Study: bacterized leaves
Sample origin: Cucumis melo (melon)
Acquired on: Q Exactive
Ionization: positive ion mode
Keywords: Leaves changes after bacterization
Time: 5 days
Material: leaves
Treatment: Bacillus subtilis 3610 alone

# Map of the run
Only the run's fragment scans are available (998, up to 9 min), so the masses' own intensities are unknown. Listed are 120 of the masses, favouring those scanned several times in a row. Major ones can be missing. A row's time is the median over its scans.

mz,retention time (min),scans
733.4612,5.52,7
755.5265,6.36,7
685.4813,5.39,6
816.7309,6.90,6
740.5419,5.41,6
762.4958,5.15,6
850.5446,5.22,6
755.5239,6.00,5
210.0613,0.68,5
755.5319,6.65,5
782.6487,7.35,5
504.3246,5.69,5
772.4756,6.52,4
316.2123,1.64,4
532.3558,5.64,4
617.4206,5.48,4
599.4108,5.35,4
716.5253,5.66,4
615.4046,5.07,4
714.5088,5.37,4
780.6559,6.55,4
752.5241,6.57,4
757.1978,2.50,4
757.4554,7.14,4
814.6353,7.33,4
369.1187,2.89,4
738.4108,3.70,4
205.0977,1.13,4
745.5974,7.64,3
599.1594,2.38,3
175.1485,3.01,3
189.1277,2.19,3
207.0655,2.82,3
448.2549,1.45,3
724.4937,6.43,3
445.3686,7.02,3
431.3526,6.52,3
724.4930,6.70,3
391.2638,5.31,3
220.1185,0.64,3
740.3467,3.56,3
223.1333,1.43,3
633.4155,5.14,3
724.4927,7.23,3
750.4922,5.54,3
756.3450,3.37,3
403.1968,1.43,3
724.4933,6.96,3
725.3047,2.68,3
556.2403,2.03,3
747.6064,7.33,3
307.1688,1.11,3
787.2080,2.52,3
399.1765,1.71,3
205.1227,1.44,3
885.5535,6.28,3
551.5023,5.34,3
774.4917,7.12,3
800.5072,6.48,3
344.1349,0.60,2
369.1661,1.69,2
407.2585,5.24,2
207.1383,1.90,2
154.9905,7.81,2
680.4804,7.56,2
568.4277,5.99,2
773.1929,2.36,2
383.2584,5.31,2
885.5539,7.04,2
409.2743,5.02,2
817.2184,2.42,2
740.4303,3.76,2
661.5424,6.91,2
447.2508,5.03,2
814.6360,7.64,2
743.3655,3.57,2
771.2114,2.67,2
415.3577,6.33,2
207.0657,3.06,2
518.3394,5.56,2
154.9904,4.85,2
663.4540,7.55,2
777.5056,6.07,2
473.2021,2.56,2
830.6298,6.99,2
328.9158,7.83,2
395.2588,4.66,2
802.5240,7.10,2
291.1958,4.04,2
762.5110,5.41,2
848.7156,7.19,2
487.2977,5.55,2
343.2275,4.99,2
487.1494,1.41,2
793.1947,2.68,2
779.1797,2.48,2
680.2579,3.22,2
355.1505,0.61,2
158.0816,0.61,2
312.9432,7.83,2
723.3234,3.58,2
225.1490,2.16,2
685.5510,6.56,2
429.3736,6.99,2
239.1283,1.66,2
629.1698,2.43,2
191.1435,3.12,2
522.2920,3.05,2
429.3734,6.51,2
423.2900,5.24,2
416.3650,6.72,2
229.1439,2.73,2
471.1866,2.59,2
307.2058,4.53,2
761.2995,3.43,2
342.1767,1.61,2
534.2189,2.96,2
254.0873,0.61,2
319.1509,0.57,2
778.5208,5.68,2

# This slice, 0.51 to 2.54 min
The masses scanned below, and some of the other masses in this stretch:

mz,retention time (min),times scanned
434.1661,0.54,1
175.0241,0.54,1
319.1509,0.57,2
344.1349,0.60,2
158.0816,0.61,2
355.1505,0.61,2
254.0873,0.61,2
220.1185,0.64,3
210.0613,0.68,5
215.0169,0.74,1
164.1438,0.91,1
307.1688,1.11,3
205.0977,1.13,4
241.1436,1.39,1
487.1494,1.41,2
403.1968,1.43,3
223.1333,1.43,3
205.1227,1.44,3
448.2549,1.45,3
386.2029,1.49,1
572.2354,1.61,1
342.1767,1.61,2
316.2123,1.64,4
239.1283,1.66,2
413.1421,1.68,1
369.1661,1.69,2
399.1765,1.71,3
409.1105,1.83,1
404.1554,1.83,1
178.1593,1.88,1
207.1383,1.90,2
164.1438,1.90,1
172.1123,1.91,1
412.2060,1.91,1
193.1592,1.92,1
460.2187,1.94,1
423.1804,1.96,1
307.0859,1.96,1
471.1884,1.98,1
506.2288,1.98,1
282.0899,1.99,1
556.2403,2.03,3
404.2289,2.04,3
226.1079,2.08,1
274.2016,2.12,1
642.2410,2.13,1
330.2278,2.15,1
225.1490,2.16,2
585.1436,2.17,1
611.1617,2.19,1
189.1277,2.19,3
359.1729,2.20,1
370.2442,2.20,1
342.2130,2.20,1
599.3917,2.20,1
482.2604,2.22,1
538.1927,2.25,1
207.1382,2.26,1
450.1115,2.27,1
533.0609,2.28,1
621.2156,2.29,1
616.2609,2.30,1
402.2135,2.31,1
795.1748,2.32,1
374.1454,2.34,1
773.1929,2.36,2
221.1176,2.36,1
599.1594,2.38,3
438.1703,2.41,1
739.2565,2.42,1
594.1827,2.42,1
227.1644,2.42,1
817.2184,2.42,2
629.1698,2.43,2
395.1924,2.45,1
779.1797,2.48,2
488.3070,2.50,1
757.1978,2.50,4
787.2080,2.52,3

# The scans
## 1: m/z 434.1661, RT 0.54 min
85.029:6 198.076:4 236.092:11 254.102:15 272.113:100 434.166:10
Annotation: Ion formula probably C18H28NO11+.
Fragment ions: 85.029 = C4H5O2+; 236.092 = C12H14NO4+; 254.102 = C12H16NO5+; 272.113 = C12H18NO6+; 434.166 = C18H28NO11+ (precursor)

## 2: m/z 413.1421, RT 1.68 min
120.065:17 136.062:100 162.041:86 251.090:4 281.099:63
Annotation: Level 2: N6-Threonylcarbamoyladenosine | C15H20N6O8 | [M+H]+ | CC(O)C(NC(=O)Nc1ncnc2c1ncn2C1OC(CO)C(O)C1O)C(=O)O.
Fragment ions: 120.065 = C4H10NO3+ (piece *NC(C(=O)O)C(C)O); 136.062 = C5H6N5+ protonated adenine; 162.041 = C6H4N5O+; 281.099 = C10H13N6O4+ (piece *n1cnc2c(NC(=O)NC(C(=O)O)C(C)O)ncnc21)

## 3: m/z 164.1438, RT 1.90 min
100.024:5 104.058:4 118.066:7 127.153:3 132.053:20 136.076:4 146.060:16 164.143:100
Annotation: Ion formula probably C11H18N+.

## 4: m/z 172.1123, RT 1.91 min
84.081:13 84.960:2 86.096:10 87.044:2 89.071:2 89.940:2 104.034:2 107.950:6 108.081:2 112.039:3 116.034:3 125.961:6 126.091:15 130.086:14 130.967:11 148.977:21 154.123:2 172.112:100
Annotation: Likely inorganic or metal-containing ion. A better scan would help confirm this.

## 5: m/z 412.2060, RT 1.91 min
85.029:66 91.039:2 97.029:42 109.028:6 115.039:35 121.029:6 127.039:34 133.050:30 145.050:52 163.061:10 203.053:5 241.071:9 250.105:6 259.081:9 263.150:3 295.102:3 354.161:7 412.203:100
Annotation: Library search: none. Formula: undetermined. Fragments with one fitting formula: 127.039 C6H7O3+, 115.039 C5H7O3+, 109.028 C6H5O2+, 97.029 C5H5O2+, 85.029 C4H5O2+.

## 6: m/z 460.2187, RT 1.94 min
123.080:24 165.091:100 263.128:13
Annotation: Ion formula probably C21H34NO10+.
Fragment ions: 123.080 = C8H11O+; 165.091 = C10H13O2+; 263.128 = C15H19O4+

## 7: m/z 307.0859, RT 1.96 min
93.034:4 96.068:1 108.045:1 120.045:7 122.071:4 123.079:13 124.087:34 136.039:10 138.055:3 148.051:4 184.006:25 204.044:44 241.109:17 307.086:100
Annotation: Likely Cc1cc(C)nc(NS(=O)(=O)c2ccc(NC=O)cc2)n1 (C13H14N4O3S, [M+H]+).
Fragment ions: 93.034 = C6H5O+; 120.045 = C7H6NO+ (piece *c1ccc(NC=O)cc1); 122.071 = C6H8N3+ (piece *Nc1nc(C)cc(C)n1); 123.079 = C6H9N3+•; 124.087 = C6H10N3+ (piece *Nc1nc(C)cc(C)n1); 136.039 = C7H6NO2+; 138.055 = C7H8NO2+; 148.051 = C7H6N3O+; 184.006 = C7H6NO3S+ (piece *S(=O)(=O)c1ccc(NC=O)cc1); 204.044 = C6H10N3O3S+; 241.109 = C13H13N4O+; 307.086 = C13H15N4O3S+ (precursor)
Possible structures for C13H14N4O3S [M+H]+ (probability): Cc1cc(C)nc(NS(=O)(=O)c2ccc(NC=O)cc2)n1, p=0.73; other, p=0.27

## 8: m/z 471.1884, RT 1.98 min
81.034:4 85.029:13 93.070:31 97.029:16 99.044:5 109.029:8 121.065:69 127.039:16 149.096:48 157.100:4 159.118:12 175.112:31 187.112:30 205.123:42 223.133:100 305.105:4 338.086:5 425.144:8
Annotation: Ion formula probably C22H31O11+.
Fragment ions: 81.034 = C5H5O+; 85.029 = C4H5O2+; 93.070 = C7H9+; 97.029 = C5H5O2+; 99.044 = C5H7O2+; 109.029 = C6H5O2+; 121.065 = C8H9O+; 127.039 = C6H7O3+; 149.096 = C10H13O+; 157.100 = C12H13+; 159.118 = C12H15+; 175.112 = C12H15O+; 187.112 = C13H15O+; 205.123 = C13H17O2+; 223.133 = C13H19O3+; 425.144 = C20H25O10+

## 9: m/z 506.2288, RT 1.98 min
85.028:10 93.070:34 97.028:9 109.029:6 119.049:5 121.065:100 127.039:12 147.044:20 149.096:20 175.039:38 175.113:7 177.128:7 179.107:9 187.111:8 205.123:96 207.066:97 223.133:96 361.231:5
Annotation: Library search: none. Candidate ion formulas, none certain: C28H32N3O6+ 0.25. Fragments with one fitting formula: 149.096 C10H13O+, 127.039 C6H7O3+, 121.065 C8H9O+, 109.029 C6H5O2+, 97.028 C5H5O2+, 93.070 C7H9+, 85.028 C4H5O2+.

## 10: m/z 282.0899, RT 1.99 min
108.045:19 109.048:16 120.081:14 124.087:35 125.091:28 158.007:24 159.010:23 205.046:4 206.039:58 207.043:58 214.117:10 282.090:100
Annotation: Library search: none. Formula: undetermined. Fragments with one fitting formula: 124.087 C6H10N3+, 120.081 C8H10N+, 108.045 C6H6NO+. Often a marker: 120.081 (phenylalanine immonium); isomers are possible.

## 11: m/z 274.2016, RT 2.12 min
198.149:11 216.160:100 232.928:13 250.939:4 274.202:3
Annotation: Ion formula C14H28NO4+; adduct and structure open.
Fragment ions: 198.149 = C11H20NO2+; 216.160 = C11H22NO3+; 274.202 = C14H28NO4+ (precursor)

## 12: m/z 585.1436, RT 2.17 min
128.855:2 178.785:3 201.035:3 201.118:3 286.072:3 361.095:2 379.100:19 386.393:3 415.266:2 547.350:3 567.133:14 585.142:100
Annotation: C23H30NaO16+; most likely C23H30O16 as [M+Na]+. No structure assigned. A better scan would help confirm this.
Fragment ions: 379.100 = C16H20NaO9+; 567.133 = C23H28NaO15+; 585.142 = C23H30NaO16+ (precursor)

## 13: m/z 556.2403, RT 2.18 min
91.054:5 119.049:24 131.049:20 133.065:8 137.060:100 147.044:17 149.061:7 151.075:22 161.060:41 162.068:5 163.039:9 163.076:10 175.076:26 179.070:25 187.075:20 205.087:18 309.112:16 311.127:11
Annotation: Tentatively COc1cc(C(OC2OC(CO)C(O)C(O)C2O)C(CO)Oc2ccc(C=CCO)cc2OC)ccc1O or a related isomer (C26H34O12, [M+NH4]+).
Fragment ions: 91.054 = C7H7+; 119.049 = C8H7O+; 131.049 = C9H7O+; 133.065 = C9H9O+; 137.060 = C8H9O2+; 147.044 = C9H7O2+; 149.061 = C9H9O2+; 151.075 = C9H11O2+; 161.060 = C10H9O2+; 163.039 = C9H7O3+; 163.076 = C10H11O2+; 175.076 = C11H11O2+; 179.070 = C10H11O3+; 187.075 = C12H11O2+; 205.087 = C12H13O3+

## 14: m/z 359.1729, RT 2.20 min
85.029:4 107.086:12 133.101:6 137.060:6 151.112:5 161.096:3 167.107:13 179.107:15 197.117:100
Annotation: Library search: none. Formula: undetermined. Fragments with one fitting formula: 133.101 C10H13+, 107.086 C8H11+.

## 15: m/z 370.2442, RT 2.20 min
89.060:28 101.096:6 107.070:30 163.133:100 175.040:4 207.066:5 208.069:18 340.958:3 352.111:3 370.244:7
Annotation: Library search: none. Candidate ion formulas, none certain: C16H36NO8+ 0.75. The first would be C16H32O8 as [M+NH4]+. Assuming C16H36NO8+: fragment formulas: 163.133 C8H19O3+, 107.070 C4H11O3+, 101.096 C6H13O+, 89.060 C4H9O2+.

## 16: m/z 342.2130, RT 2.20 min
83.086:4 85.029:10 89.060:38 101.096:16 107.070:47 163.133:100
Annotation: Likely CCCCOCCOCCOC1OC(CO)C(O)C(O)C1O or a close isomer (C14H28O8, [M+NH4]+).
Fragment ions: 83.086 = C6H11+; 85.029 = C4H5O2+; 89.060 = C4H9O2+; 101.096 = C6H13O+; 107.070 = C4H11O3+; 163.133 = C8H19O3+

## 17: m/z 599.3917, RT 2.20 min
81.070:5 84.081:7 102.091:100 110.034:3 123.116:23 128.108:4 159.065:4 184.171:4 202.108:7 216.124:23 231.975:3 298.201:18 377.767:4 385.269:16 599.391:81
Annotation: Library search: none. Candidate ion formulas, none certain: C31H55N2O9+ 0.42. Fragments with one fitting formula: 123.116 C9H15+, 102.091 C5H12NO+, 84.081 C5H10N+, 81.070 C6H9+.

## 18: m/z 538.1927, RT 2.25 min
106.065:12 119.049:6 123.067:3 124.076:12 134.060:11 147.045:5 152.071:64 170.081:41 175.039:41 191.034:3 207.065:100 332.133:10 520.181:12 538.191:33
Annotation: Ion formula C25H32NO12+; adduct and structure open.
Fragment ions: 106.065 = C7H8N+; 119.049 = C8H7O+; 124.076 = C7H10NO+; 134.060 = C8H8NO+; 147.045 = C9H7O2+; 152.071 = C8H10NO2+; 170.081 = C8H12NO3+; 175.039 = C10H7O3+; 207.065 = C11H11O4+; 332.133 = C14H22NO8+; 520.181 = C25H30NO11+; 538.191 = C25H32NO12+ (precursor)

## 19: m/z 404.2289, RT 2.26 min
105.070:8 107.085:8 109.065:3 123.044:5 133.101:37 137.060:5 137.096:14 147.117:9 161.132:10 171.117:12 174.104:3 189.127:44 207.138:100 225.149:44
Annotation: C19H34NO8+; most likely C19H30O8 as [M+NH4]+. No structure assigned.
Fragment ions: 105.070 = C8H9+; 107.085 = C8H11+; 123.044 = C7H7O2+; 133.101 = C10H13+; 137.060 = C8H9O2+; 137.096 = C9H13O+; 147.117 = C11H15+; 161.132 = C12H17+; 171.117 = C13H15+; 189.127 = C13H17O+; 207.138 = C13H19O2+; 225.149 = C13H21O3+

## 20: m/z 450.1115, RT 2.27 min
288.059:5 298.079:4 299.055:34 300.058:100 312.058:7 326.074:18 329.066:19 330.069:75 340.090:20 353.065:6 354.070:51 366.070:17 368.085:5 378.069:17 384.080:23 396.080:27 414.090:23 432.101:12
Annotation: Level 4: C21H13F2N7O3 | [M+H]+.
Fragment ions: 288.059 = C14H8F2N3O2+; 312.058 = C16H8F2N3O2+; 340.090 = C18H12F2N3O2+; 354.070 = C18H10F2N3O3+; 366.070 = C19H10F2N3O3+; 368.085 = C19H12F2N3O3+; 414.090 = C21H10F2N7O+; 432.101 = C21H12F2N7O2+

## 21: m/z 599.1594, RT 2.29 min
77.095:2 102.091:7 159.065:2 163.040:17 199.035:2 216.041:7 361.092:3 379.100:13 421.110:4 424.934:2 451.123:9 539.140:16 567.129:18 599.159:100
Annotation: C24H32NaO16+; most likely C24H32O16 as [M+Na]+. No structure assigned.
Fragment ions: 159.065 = C7H11O4+; 163.040 = C9H7O3+; 361.092 = C18H17O8+; 379.100 = C16H20NaO9+; 421.110 = C18H22NaO10+; 599.159 = C24H32NaO16+ (precursor)

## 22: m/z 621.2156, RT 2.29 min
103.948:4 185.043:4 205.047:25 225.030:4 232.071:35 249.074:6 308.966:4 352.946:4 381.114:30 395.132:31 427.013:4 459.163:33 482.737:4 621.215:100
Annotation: C28H38NaO14+; most likely C28H38O14 as [M+Na]+. No structure assigned.
Fragment ions: 185.043 = C6H10NaO5+; 205.047 = C9H10NaO4+; 232.071 = C11H13NaO4+•; 249.074 = C11H14NaO5+; 459.163 = C22H28NaO9+; 621.215 = C28H38NaO14+ (precursor)
Possible structures for C28H38O14 [M+Na]+ (probability): COc1cc(C=CCO)cc(OC)c1OC(CO)C(O)c1cc(OC)c(OC2OC(CO)C(O)C(O)C2O)c(OC)c1, p=0.44; COc1cc(C(O)C(COC2OC(CO)C(O)C(O)C2O)Oc2c(OC)cc(CC=CO)cc2OC)cc(OC)c1O, p=0.04; COc1cc(OC(CO)C(O)c2cc(OC)c(OC3OC(CO)C(O)C(O)C3O)c(OC)c2)c(OC)cc1C=CCO, p=0.04; other, p=0.48

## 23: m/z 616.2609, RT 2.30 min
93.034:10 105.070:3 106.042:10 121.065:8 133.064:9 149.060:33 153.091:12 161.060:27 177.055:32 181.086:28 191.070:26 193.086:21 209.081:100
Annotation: Comes out with scan 22, and together they fit one molecule, C28H38O14, as [M+Na]+ there and [M+NH4]+ here. Tentatively COc1cc(C=CCO)cc(OC)c1OC(CO)C(O)c1cc(OC)c(OC2OC(CO)C(O)C(O)C2O)c(OC)c1 or a related isomer (C28H38O14, [M+NH4]+).
Fragment ions: 93.034 = C6H5O+; 121.065 = C8H9O+; 133.064 = C9H9O+; 149.060 = C9H9O2+; 153.091 = C9H13O2+; 161.060 = C10H9O2+; 177.055 = C10H9O3+; 181.086 = C10H13O3+; 191.070 = C11H11O3+; 193.086 = C11H13O3+; 209.081 = C11H13O4+
Possible structures for C28H38O14 [M+NH4]+ (probability): COc1cc(C=CCO)cc(OC)c1OC(CO)C(O)c1cc(OC)c(OC2OC(CO)C(O)C(O)C2O)c(OC)c1, p=0.11; COc1cc(C(O)C(COC2OC(CO)C(O)C(O)C2O)Oc2c(OC)cc(C=CCO)cc2OC)cc(OC)c1O, p=0.09; COc1cc(C(O)C(CO)Oc2c(OC)cc(C=CCOC3OC(CO)C(O)C(O)C3O)cc2OC)cc(OC)c1O, p=0.04; COc1cc(C(O)C(COC2C(O)OC(CO)C(O)C2O)Oc2c(OC)cc(C=CCO)cc2OC)cc(OC)c1O, p=0.03; other, p=0.73

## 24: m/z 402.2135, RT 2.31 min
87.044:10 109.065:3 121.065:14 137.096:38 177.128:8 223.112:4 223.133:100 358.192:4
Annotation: Ion formula probably C19H32NO8+. Another ion of the same compound would help confirm this.
Fragment ions: 87.044 = C4H7O2+; 121.065 = C8H9O+; 137.096 = C9H13O+; 177.128 = C12H17O+; 223.112 = C16H15O+; 223.133 = C13H19O3+

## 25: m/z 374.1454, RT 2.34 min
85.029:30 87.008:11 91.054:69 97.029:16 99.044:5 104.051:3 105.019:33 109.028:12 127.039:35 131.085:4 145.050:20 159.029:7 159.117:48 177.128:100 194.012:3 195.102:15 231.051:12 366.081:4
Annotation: Tentatively O=C(O)CC(=O)OCC1OC(OCc2ccccc2)C(O)C(O)C1O or a related isomer (C16H20O9, [M+NH4]+).
Fragment ions: 85.029 = C4H5O2+; 87.008 = C3H3O3+; 91.054 = C7H7+; 97.029 = C5H5O2+; 99.044 = C5H7O2+; 105.019 = C3H5O4+; 109.028 = C6H5O2+; 127.039 = C6H7O3+; 131.085 = C10H11+; 145.050 = C6H9O4+; 159.029 = C6H7O5+; 159.117 = C12H15+; 177.128 = C12H17O+; 195.102 = C11H15O3+; 231.051 = C9H11O7+

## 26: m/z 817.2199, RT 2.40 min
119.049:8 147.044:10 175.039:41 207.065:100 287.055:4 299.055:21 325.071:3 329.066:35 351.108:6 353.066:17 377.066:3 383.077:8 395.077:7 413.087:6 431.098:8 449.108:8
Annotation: Tentatively 7-O-(6-sinapoylglucosyl)isoorientin, COc1cc(C=CC(=O)OCC2OC(Oc3cc4oc(-c5ccc(O)c(O)c5)cc(=O)c4c(O)c3C3OC(CO)C(O)C(O)C3O)C(O)C(O)C2O)cc(OC)c1O or a related isomer (C38H40O20, [M+H]+). Likely class: Flavonoids.
Fragment ions: 119.049 = C8H7O+; 147.044 = C9H7O2+; 175.039 = C10H7O3+; 207.065 = C11H11O4+; 299.055 = C16H11O6+; 329.066 = C17H13O7+; 351.108 = C17H19O8+; 353.066 = C19H13O7+; 383.077 = C20H15O8+; 395.077 = C21H15O8+; 413.087 = C21H17O9+; 431.098 = C21H19O10+; 449.108 = C21H21O11+
Possible structures for C38H40O20 [M+H]+ (probability): 7-O-(6-sinapoylglucosyl)isoorientin, COc1cc(C=CC(=O)OCC2OC(Oc3cc4oc(-c5ccc(O)c(O)c5)cc(=O)c4c(O)c3C3OC(CO)C(O)C(O)C3O)C(O)C(O)C2O)cc(OC)c1O, p=0.27; other, p=0.73

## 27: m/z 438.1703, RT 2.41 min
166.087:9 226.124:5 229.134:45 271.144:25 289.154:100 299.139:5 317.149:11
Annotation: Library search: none. Candidate ion formulas, none certain: C20H28N3O6S+ 0.70. The first would be C20H27N3O6S as [M+H]+. Assuming C20H28N3O6S+: fragments: 317.149 C17H21N2O4+, 299.139 C17H19N2O3+, 289.154 C16H21N2O3+, 271.144 C16H19N2O2+, 229.134 C14H17N2O+, 226.124 C15H16NO+, 166.087 C9H12NO2+.

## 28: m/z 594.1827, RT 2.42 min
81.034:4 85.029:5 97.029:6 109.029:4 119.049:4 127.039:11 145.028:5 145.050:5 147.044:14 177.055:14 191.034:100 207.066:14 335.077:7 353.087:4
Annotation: Level 4: C27H28O14 | [M+NH4]+.
Fragment ions: 81.034 = C5H5O+; 85.029 = C4H5O2+; 97.029 = C5H5O2+; 109.029 = C6H5O2+; 127.039 = C6H7O3+; 145.028 = C9H5O2+; 145.050 = C6H9O4+; 147.044 = C9H7O2+; 177.055 = C10H9O3+; 191.034 = C10H7O4+; 207.066 = C11H11O4+; 335.077 = C16H15O8+; 353.087 = C16H17O9+

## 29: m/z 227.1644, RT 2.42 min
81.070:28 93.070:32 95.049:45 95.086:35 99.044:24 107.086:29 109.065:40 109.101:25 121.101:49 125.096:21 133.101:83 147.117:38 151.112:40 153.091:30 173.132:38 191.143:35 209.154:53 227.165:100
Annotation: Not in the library, but it fragments like 7-methylidene-10-oxo-4-propan-2-ylundec-5-enoic acid (C=C(C=CC(CCC(=O)O)C(C)C)CCC(C)=O) offset by -26.0157 = -C2H2. (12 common, 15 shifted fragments) Formula C13H22O3, [M+H]+. Treat the relationship as a lead only.
Fragment ions: 81.070 = C6H9+; 93.070 = C7H9+; 95.049 = C6H7O+; 95.086 = C7H11+; 99.044 = C5H7O2+; 107.086 = C8H11+; 109.065 = C7H9O+; 109.101 = C8H13+; 121.101 = C9H13+; 133.101 = C10H13+; 147.117 = C11H15+; 151.112 = C10H15O+; 153.091 = C9H13O2+; 173.132 = C13H17+; 191.143 = C13H19O+; 209.154 = C13H21O2+; 227.165 = C13H23O3+ (precursor)

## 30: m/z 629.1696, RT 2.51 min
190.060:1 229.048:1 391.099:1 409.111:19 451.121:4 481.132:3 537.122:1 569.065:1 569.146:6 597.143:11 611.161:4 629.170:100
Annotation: C25H34NaO17+; most likely C25H34O17 as [M+Na]+. No structure assigned.
Fragment ions: 391.099 = C17H20NaO9+; 409.111 = C17H22NaO10+; 451.121 = C19H24NaO11+; 481.132 = C20H26NaO12+; 569.146 = C23H30NaO15+; 597.143 = C24H30NaO16+; 611.161 = C25H32NaO16+; 629.170 = C25H34NaO17+ (precursor)

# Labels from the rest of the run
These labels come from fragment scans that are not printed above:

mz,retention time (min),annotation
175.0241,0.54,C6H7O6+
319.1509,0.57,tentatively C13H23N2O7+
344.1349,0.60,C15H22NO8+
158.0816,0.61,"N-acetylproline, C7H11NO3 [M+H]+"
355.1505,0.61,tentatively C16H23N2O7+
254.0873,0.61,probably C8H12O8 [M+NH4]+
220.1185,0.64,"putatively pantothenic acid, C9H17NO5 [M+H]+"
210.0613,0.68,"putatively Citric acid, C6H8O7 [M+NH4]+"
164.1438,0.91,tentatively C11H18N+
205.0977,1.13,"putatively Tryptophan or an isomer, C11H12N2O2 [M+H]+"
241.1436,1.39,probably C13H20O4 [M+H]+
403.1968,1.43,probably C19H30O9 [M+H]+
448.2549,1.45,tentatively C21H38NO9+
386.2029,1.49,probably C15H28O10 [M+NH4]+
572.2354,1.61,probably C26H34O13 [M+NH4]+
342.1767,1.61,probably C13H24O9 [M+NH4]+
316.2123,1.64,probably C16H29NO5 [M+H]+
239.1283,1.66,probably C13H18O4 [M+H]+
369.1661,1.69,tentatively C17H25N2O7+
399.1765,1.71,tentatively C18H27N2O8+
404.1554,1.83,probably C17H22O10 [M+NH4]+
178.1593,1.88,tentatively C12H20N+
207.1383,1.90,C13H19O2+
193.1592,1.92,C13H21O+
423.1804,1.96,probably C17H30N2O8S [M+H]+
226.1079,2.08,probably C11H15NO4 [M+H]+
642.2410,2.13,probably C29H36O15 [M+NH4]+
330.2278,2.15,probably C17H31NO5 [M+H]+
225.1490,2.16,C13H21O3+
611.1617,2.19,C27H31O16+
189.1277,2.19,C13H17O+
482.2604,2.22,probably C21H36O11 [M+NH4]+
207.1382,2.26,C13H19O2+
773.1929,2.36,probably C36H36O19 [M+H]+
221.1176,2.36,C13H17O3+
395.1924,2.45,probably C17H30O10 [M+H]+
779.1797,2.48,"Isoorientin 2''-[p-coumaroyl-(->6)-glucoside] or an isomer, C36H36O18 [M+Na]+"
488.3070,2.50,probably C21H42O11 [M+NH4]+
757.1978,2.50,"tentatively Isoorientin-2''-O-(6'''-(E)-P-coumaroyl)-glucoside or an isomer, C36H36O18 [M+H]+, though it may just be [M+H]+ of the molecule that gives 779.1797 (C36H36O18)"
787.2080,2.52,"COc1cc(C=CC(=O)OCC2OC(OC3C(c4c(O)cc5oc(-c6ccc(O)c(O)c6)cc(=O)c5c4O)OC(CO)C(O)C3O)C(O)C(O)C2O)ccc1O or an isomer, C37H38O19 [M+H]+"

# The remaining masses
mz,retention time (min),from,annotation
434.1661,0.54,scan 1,tentatively C18H28NO11+
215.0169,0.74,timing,probably [M+Na]+ of the molecule that gives 210.0613 (putatively Citric acid)
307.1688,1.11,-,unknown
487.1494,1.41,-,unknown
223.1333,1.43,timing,probably [M+H-H2O]+ of the molecule that gives 241.1436 (C13H20O4)
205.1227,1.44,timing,probably [M+H-2H2O]+ of the molecule that gives 241.1436 (C13H20O4)
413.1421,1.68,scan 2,"putatively N6-Threonylcarbamoyladenosine, C15H20N6O8 [M+H]+"
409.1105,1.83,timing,probably [M+Na]+ of the molecule that gives 404.1554 (C17H22O10)
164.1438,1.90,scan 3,tentatively C11H18N+
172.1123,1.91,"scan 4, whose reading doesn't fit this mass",unknown
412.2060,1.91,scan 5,unknown
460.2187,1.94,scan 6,tentatively C21H34NO10+
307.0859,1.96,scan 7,"likely Cc1cc(C)nc(NS(=O)(=O)c2ccc(NC=O)cc2)n1, C13H14N4O3S [M+H]+"
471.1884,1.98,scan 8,tentatively C22H31O11+
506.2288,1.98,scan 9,unknown
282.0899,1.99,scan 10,unknown
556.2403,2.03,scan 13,"tentatively COc1cc(C(OC2OC(CO)C(O)C(O)C2O)C(CO)Oc2ccc(C=CCO)cc2OC)ccc1O or an isomer, C26H34O12 [M+NH4]+"
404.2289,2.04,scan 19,probably C19H30O8 [M+NH4]+
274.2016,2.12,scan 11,C14H28NO4+
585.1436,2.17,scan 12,probably C23H30O16 [M+Na]+
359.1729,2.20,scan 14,unknown
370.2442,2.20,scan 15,unknown
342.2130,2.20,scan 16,"likely CCCCOCCOCCOC1OC(CO)C(O)C(O)C1O or an isomer, C14H28O8 [M+NH4]+, usually a lab contaminant"
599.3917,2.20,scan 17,unknown
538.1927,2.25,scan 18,C25H32NO12+
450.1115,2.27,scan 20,probably C21H13F2N7O3 [M+H]+
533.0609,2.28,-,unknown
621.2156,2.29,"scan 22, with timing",probably [M+Na]+ of the molecule that gives 616.2609 (C28H38O14)
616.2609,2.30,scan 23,"tentatively COc1cc(C=CCO)cc(OC)c1OC(CO)C(O)c1cc(OC)c(OC2OC(CO)C(O)C(O)C2O)c(OC)c1 or an isomer, C28H38O14 [M+NH4]+"
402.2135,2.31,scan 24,tentatively C19H32NO8+
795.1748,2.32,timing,probably [M+Na]+ of the molecule that gives 773.1929 (C36H36O19)
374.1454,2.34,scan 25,"tentatively O=C(O)CC(=O)OCC1OC(OCc2ccccc2)C(O)C(O)C1O or an isomer, C16H20O9 [M+NH4]+"
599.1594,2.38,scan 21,probably C24H32O16 [M+Na]+
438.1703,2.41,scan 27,unknown
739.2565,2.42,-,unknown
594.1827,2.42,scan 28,probably C27H28O14 [M+NH4]+
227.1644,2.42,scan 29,probably C13H22O3 [M+H]+
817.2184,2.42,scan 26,"tentatively 7-O-(6-sinapoylglucosyl)isoorientin or an isomer, C38H40O20 [M+H]+"
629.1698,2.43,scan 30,probably C25H34O17 [M+Na]+

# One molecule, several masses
- At 0.68 min, 2 masses probably come from one molecule, putatively Citric acid (C6H8O7): 210.0613 [M+NH4]+ and 215.0169 [M+Na]+.
- At 1.39 min, 3 masses probably come from one molecule, C13H20O4: 241.1436 [M+H]+, 223.1333 [M+H-H2O]+ and 205.1227 [M+H-2H2O]+.
- At 1.83 min, 2 masses probably come from one molecule, C17H22O10: 404.1554 [M+NH4]+ and 409.1105 [M+Na]+.
- At 2.30 min, 2 masses probably come from one molecule, tentatively COc1cc(C=CCO)cc(OC)c1OC(CO)C(O)c1cc(OC)c(OC2OC(CO)C(O)C(O)C2O)c(OC)c1 or an isomer (C28H38O14): 616.2609 [M+NH4]+ and 621.2156 [M+Na]+.
- At 2.36 min, 2 masses probably come from one molecule, C36H36O19: 773.1929 [M+H]+ and 795.1748 [M+Na]+.